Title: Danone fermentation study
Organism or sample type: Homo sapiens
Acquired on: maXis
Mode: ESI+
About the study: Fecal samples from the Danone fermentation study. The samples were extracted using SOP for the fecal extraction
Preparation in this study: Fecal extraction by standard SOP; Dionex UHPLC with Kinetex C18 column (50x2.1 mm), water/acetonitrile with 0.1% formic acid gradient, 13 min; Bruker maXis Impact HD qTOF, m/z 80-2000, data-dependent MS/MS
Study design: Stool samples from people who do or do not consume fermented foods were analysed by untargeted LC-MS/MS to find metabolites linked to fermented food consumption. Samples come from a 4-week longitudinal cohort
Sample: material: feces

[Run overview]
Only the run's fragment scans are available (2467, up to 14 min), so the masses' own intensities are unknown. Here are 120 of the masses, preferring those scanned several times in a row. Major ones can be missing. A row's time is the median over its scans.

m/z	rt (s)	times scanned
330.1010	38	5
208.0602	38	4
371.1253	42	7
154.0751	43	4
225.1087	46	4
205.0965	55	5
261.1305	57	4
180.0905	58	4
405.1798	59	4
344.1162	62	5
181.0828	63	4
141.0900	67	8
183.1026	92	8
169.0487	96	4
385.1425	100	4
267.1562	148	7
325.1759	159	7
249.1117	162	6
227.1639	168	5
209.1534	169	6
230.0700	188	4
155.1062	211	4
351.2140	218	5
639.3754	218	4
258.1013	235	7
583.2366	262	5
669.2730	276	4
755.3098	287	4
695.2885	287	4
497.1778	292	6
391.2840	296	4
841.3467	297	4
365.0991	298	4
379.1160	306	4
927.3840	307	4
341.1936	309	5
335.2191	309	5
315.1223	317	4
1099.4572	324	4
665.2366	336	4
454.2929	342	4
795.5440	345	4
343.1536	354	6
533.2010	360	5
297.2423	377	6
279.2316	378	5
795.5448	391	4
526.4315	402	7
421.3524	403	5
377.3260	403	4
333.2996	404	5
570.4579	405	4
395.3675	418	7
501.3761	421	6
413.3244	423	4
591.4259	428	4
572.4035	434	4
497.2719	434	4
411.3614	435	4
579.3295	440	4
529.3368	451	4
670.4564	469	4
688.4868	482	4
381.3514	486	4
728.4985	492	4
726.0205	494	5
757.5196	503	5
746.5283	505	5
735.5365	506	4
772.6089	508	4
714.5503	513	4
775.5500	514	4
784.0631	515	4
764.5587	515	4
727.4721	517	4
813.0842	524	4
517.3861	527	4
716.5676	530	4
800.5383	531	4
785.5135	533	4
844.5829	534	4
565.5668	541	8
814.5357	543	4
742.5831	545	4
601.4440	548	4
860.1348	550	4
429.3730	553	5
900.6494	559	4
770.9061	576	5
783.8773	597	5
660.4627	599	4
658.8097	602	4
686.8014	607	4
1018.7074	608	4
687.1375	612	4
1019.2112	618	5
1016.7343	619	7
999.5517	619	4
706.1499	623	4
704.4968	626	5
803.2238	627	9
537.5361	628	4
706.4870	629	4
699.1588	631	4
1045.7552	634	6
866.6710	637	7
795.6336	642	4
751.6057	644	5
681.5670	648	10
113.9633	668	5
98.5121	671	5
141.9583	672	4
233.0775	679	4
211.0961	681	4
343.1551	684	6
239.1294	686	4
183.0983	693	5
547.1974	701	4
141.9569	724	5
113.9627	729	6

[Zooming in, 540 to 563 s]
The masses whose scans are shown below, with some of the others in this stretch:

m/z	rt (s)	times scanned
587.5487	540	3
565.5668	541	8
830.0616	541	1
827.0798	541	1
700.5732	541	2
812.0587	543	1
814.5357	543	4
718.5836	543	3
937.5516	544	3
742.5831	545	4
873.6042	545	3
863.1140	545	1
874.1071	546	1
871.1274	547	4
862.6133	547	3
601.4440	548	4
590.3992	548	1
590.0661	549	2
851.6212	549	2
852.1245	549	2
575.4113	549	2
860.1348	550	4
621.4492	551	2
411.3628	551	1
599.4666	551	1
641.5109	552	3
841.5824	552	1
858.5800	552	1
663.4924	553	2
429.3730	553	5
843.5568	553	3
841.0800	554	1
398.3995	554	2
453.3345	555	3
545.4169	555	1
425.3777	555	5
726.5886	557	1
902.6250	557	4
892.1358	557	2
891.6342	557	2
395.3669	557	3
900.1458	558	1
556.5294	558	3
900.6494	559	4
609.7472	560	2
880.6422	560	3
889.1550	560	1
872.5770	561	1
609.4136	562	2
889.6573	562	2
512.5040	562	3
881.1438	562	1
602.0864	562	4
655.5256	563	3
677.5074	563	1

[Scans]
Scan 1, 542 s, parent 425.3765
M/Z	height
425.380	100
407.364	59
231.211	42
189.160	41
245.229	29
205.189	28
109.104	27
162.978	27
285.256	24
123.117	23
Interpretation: Mass differences fit H2O to 407.364. Fragments with one fitting formula: 123.117 C9H15+.

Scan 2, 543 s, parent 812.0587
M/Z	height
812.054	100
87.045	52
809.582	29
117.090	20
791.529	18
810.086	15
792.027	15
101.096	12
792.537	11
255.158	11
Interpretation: Fragments with one fitting formula: 101.096 C6H13O+.

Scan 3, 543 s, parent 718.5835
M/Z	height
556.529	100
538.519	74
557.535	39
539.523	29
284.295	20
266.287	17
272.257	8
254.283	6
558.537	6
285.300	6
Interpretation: Tentatively the lipid HexCer 34:0;O3 (C40H79NO9, [M+H]+).
Fragment ions:
254.283 C17H36N+
272.257 C16H34NO2+
284.295 C18H38NO+
538.519 C34H68NO3+
556.529 C34H70NO4+

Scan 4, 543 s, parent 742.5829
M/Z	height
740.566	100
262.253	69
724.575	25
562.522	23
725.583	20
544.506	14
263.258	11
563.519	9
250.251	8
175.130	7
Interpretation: Ion formula C42H80NO9+; adduct and structure open.

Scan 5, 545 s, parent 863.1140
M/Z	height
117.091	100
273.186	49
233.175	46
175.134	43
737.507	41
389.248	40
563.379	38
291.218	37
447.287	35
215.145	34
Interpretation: Fragments with one fitting formula: 117.091 C6H13O2+.

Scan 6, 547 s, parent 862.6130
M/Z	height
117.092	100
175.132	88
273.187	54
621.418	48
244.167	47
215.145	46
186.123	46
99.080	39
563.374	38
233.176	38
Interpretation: Fragments with one fitting formula: 117.092 C6H13O2+.

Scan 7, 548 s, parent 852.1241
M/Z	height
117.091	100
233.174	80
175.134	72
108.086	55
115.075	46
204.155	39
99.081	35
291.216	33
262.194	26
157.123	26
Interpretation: Fragments with one fitting formula: 117.091 C6H13O2+, 115.075 C6H11O2+, 99.081 C6H11O+.

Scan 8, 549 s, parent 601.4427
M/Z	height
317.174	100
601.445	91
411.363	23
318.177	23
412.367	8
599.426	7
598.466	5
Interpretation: Best ion formula, uncertain: C37H61O6+. This scan alone may not settle the call.
Fragment ions:
317.174 C19H25O4+
411.363 C29H47O+
601.445 C37H61O6+ precursor

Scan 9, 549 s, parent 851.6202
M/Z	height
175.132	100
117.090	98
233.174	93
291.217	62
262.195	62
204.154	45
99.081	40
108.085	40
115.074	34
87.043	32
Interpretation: Fragments with one fitting formula: 99.081 C6H11O+, 87.043 C4H7O2+.

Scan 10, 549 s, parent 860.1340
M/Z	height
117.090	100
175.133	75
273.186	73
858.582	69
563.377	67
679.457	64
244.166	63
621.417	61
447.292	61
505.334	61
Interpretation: Unknown.

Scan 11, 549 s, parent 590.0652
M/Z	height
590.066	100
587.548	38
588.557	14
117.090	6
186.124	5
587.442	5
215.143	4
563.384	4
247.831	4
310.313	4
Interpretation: Reads as inorganic or metal-containing ion. This scan alone may not settle the call.

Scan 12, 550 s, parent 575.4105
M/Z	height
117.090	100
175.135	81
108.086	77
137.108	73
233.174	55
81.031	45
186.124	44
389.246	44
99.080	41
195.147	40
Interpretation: Fragments with one fitting formula: 137.108 C8H13N2+, 99.080 C6H11O+.

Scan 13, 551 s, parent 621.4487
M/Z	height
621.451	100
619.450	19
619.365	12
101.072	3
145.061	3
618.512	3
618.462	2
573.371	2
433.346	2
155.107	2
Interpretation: Best ion formula, uncertain: C38H62NaO5+. Another ion of the same compound would help confirm this.

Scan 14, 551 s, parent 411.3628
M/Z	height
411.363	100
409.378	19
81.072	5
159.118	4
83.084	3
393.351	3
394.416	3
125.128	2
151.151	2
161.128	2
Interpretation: Ion formula C29H47O+; adduct and structure open. This scan alone may not settle the call.

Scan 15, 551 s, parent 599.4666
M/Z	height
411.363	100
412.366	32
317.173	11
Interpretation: Best ion formula, uncertain: C38H63O5+. This scan alone may not settle the call.
Fragment ions:
317.173 C19H25O4+
411.363 C29H47O+

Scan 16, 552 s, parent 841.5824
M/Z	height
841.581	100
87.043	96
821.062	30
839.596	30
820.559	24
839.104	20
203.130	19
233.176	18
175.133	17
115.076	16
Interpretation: Fragments with one fitting formula: 115.076 C6H11O2+, 87.043 C4H7O2+.

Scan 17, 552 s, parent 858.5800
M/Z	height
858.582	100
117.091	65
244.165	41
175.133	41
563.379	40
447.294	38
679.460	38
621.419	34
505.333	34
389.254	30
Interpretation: Fragments with one fitting formula: 117.091 C6H13O2+.

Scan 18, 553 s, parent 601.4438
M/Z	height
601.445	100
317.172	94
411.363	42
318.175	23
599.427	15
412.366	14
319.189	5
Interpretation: Best ion formula, uncertain: C37H61O6+. This scan alone may not settle the call.
Fragment ions:
317.172 C19H25O4+
319.189 C19H27O4+
411.363 C29H47O+
601.445 C37H61O6+ precursor

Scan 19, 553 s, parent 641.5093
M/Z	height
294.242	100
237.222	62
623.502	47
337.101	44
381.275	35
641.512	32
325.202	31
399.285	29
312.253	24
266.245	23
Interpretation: C36H69N2O7+; most likely C36H68N2O7 as [M+H]+. No structure assigned. Likely class: Carboxylic acids and derivatives.
Fragment ions:
294.242 C18H32NO2+
312.253 C18H34NO3+
325.202 C21H27NO2+•
381.275 C21H37N2O4+
399.285 C21H39N2O5+
641.512 C36H69N2O7+ precursor
Chance of each structure for C36H68N2O7 [M+H]+:
Topostin D (D640), CCCCCCCCCCCCCC(CC(=O)NCC(=O)NC(CO)C(=O)O)OC(=O)CCCCCCCCCCCC(C)C, p=14%
CC(C)CCCCCCCCCCCC(=O)OC(CCCCCCCCCCC(C)C)CC(=O)NCC(=O)NC(CO)C(=O)O, p=14%
NAGlySer 15:0/16:0, CCCCCCCCCCCCCCC(=O)OC(CCCCCCCC)CCCCCCC(=O)NCC(=O)NC(CO)C(=O)O, p=4%
none of these, p=68%

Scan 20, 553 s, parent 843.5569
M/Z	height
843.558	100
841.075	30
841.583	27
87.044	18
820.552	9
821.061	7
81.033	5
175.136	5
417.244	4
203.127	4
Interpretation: Fragments with one fitting formula: 87.044 C4H7O2+.

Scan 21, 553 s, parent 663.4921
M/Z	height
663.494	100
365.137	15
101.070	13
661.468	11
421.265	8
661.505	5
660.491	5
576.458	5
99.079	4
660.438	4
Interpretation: Comes out with scan 19, and the two masses fit one molecule, C36H68N2O7, as [M+H]+ there and [M+Na]+ here. So this ion is probably C36H68N2NaO7+.

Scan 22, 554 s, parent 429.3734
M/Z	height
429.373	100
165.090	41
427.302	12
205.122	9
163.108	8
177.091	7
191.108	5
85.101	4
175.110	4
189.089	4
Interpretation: C29H49O2+; most likely C29H48O2 as [M+H]+. No structure assigned. Likely class: Prenol lipids.
Fragment ions:
85.101 C6H13+
165.090 C10H13O2+
177.091 C11H13O2+
189.089 C12H13O2+
205.122 C13H17O2+
429.373 C29H49O2+ precursor
Chance of each structure for C29H48O2 [M+H]+:
Cc1c(C)c2c(c(C)c1O)CCC(C)(C=CCC(C)CCCC(C)CCCC(C)C)O2, p=25%
Cc1c(C)c2c(c(C)c1O)CCC(C)(CCCC(C)CCCC(C)CCC1CC1C)O2, p=4%
C=C(C)C(CCC(C)CCCC(C)C)CCC1(C)CCc2c(C)c(O)c(C)c(C)c2O1, p=3%
none of these, p=68%

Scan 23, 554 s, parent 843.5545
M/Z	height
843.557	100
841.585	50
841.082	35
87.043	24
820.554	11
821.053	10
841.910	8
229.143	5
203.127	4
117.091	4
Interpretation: Fragments with one fitting formula: 117.091 C6H13O2+, 87.043 C4H7O2+.

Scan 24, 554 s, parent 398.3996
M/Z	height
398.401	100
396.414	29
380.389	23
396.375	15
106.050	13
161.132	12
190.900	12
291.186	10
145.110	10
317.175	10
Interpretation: Best ion formula, uncertain: C25H52NO2+.

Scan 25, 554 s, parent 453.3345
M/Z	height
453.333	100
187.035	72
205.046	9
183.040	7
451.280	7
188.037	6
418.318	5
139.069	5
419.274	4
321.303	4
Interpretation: Best ion formula, uncertain: C30H45O3+. This scan alone may not settle the call.

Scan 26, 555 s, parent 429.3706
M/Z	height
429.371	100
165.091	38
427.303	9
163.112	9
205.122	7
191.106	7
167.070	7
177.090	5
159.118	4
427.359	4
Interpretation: C29H49O2+; most likely C29H48O2 as [M+H]+. No structure assigned. Likely class: Prenol lipids.
Fragment ions:
163.112 C11H15O+
165.091 C10H13O2+
177.090 C11H13O2+
191.106 C12H15O2+
205.122 C13H17O2+
429.371 C29H49O2+ precursor
Chance of each structure for C29H48O2 [M+H]+:
Cc1c(C)c2c(c(C)c1O)CCC(C)(C=CCC(C)CCCC(C)CCCC(C)C)O2, p=25%
Cc1c(C)c2c(c(C)c1O)CCC(C)(CCCC(C)CCCC(C)CCC1CC1C)O2, p=4%
C=C(C)C(CCC(C)CCCC(C)C)CCC1(C)CCc2c(C)c(O)c(C)c(C)c2O1, p=3%
none of these, p=68%

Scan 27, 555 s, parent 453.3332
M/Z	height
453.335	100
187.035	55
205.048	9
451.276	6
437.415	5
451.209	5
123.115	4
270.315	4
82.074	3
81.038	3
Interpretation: Best ion formula, uncertain: C30H45O3+. This scan alone may not settle the call.

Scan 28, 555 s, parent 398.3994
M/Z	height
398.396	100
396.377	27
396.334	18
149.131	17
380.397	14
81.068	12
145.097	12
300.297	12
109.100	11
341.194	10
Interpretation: Best ion formula, uncertain: C25H52NO2+.

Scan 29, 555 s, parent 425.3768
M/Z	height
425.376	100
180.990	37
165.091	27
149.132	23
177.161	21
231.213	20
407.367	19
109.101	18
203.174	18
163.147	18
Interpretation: Ion formula C30H49O+; adduct and structure open. Much of the strong signal is not assigned to this ion.

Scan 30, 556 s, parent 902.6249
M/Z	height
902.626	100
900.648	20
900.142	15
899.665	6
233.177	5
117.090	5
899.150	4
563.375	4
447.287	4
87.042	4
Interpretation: Not annotated.

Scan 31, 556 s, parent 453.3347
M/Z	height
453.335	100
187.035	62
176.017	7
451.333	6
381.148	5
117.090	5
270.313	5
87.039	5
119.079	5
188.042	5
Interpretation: Best ion formula, uncertain: C30H45O3+. This scan alone may not settle the call.

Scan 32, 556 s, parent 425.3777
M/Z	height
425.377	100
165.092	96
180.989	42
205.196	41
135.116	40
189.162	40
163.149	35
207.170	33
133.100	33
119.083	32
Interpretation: Ion formula C30H49O+; adduct and structure open. Much of the strong signal is not assigned to this ion.

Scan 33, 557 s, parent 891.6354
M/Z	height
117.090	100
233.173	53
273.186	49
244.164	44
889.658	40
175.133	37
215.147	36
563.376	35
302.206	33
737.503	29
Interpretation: Unknown.

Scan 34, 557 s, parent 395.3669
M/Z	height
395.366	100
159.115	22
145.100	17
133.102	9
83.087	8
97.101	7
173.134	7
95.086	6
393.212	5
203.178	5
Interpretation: Best ion formula, uncertain: C29H47+.

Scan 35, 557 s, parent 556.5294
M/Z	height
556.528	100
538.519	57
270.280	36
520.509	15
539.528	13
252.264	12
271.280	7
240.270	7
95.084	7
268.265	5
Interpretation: Tentatively the lipid Cer 34:0;O3 (C34H69NO4, [M+H]+). This scan alone may not settle the call.
Fragment ions:
520.509 C34H66NO2+ (2 H2O lost)
538.519 C34H68NO3+ (H2O lost)
556.528 C34H70NO4+ precursor

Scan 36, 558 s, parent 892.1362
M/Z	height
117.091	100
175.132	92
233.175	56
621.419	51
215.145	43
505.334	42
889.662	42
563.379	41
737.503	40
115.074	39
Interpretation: Fragments with one fitting formula: 117.091 C6H13O2+.

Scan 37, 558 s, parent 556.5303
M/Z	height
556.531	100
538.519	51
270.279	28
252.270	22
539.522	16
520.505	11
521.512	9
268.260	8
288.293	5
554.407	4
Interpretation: Tentatively the lipid Cer 34:0;O3 (C34H69NO4, [M+H]+). This scan alone may not settle the call.
Fragment ions:
270.279 C17H36NO+
520.505 C34H66NO2+ (2 H2O lost)
538.519 C34H68NO3+ (H2O lost)
556.531 C34H70NO4+ precursor

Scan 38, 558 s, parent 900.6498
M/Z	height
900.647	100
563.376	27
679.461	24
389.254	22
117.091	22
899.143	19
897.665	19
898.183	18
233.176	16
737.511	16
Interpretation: Fragments with one fitting formula: 117.091 C6H13O2+.

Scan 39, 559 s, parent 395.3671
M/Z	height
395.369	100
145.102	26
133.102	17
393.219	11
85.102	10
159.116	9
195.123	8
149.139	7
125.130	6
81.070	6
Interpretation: Ion formula C29H47+; adduct and structure open. This scan alone may not settle the call.

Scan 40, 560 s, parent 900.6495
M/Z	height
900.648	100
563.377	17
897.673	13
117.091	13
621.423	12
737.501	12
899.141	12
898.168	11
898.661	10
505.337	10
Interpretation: Fragments with one fitting formula: 117.091 C6H13O2+.

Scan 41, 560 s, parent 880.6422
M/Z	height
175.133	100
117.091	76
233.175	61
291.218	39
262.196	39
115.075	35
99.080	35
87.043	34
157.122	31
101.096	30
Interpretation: Fragments with one fitting formula: 157.122 C9H17O2+, 117.091 C6H13O2+, 115.075 C6H11O2+, 101.096 C6H13O+, 87.043 C4H7O2+.

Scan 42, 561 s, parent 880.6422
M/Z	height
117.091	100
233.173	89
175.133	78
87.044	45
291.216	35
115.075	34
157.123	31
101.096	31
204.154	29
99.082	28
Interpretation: Fragments with one fitting formula: 101.096 C6H13O+, 87.044 C4H7O2+.

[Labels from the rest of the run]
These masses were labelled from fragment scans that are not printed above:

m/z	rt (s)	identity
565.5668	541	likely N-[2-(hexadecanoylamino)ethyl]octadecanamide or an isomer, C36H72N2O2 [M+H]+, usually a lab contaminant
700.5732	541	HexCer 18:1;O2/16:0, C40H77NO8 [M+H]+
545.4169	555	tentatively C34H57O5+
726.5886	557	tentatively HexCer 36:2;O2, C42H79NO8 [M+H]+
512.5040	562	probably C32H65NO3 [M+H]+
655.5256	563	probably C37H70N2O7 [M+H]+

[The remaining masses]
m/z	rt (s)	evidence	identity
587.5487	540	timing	probably [M+Na]+ of the molecule that gives 565.5668 (likely N-[2-(hexadecanoylamino)ethyl]octadecanamide or an isomer), usually a lab contaminant
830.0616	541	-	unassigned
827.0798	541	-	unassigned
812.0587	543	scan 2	unassigned
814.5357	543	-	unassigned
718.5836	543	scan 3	tentatively HexCer 34:0;O3, C40H79NO9 [M+H]+
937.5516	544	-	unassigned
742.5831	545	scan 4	probably C42H80NO9+
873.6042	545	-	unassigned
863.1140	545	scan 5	unassigned
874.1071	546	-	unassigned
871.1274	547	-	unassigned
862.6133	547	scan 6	unassigned
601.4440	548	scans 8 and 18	tentatively C37H61O6+
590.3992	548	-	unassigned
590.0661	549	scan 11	probably an inorganic or metal-containing ion
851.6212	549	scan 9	unassigned
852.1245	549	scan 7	unassigned
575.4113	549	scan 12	unassigned
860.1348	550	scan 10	unassigned
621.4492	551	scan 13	tentatively C38H62NaO5+
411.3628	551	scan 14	probably C29H47O+
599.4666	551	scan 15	tentatively C38H63O5+
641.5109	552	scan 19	probably C36H68N2O7 [M+H]+
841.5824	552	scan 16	unassigned
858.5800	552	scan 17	unassigned
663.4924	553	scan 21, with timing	probably [M+Na]+ of the molecule that gives 641.5109 (C36H68N2O7)
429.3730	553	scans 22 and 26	probably C29H48O2 [M+H]+
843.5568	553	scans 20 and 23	unassigned
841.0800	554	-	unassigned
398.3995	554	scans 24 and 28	tentatively C25H52NO2+
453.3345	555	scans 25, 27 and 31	tentatively C30H45O3+
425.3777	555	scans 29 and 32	probably C30H49O+ (the spectrum may be mixed)
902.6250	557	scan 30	unassigned
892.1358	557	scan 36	unassigned
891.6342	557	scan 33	unassigned
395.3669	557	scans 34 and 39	tentatively C29H47+
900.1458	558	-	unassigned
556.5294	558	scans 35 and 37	tentatively Cer 34:0;O3, C34H69NO4 [M+H]+
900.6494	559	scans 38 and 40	unassigned
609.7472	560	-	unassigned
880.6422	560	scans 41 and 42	unassigned
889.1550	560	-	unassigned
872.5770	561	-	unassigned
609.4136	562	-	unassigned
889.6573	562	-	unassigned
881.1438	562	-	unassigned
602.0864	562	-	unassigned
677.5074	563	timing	probably [M+Na]+ of the molecule that gives 655.5256 (C37H70N2O7)

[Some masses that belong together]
- At 541 s, 2 masses probably come from one molecule, likely N-[2-(hexadecanoylamino)ethyl]octadecanamide or an isomer (C36H72N2O2), usually a lab contaminant: 565.5668 [M+H]+ and 587.5487 [M+Na]+.
- At 552 s, 2 masses probably come from one molecule, C36H68N2O7: 641.5109 [M+H]+ and 663.4924 [M+Na]+.
- At 563 s, 2 masses probably come from one molecule, C37H70N2O7: 655.5256 [M+H]+ and 677.5074 [M+Na]+.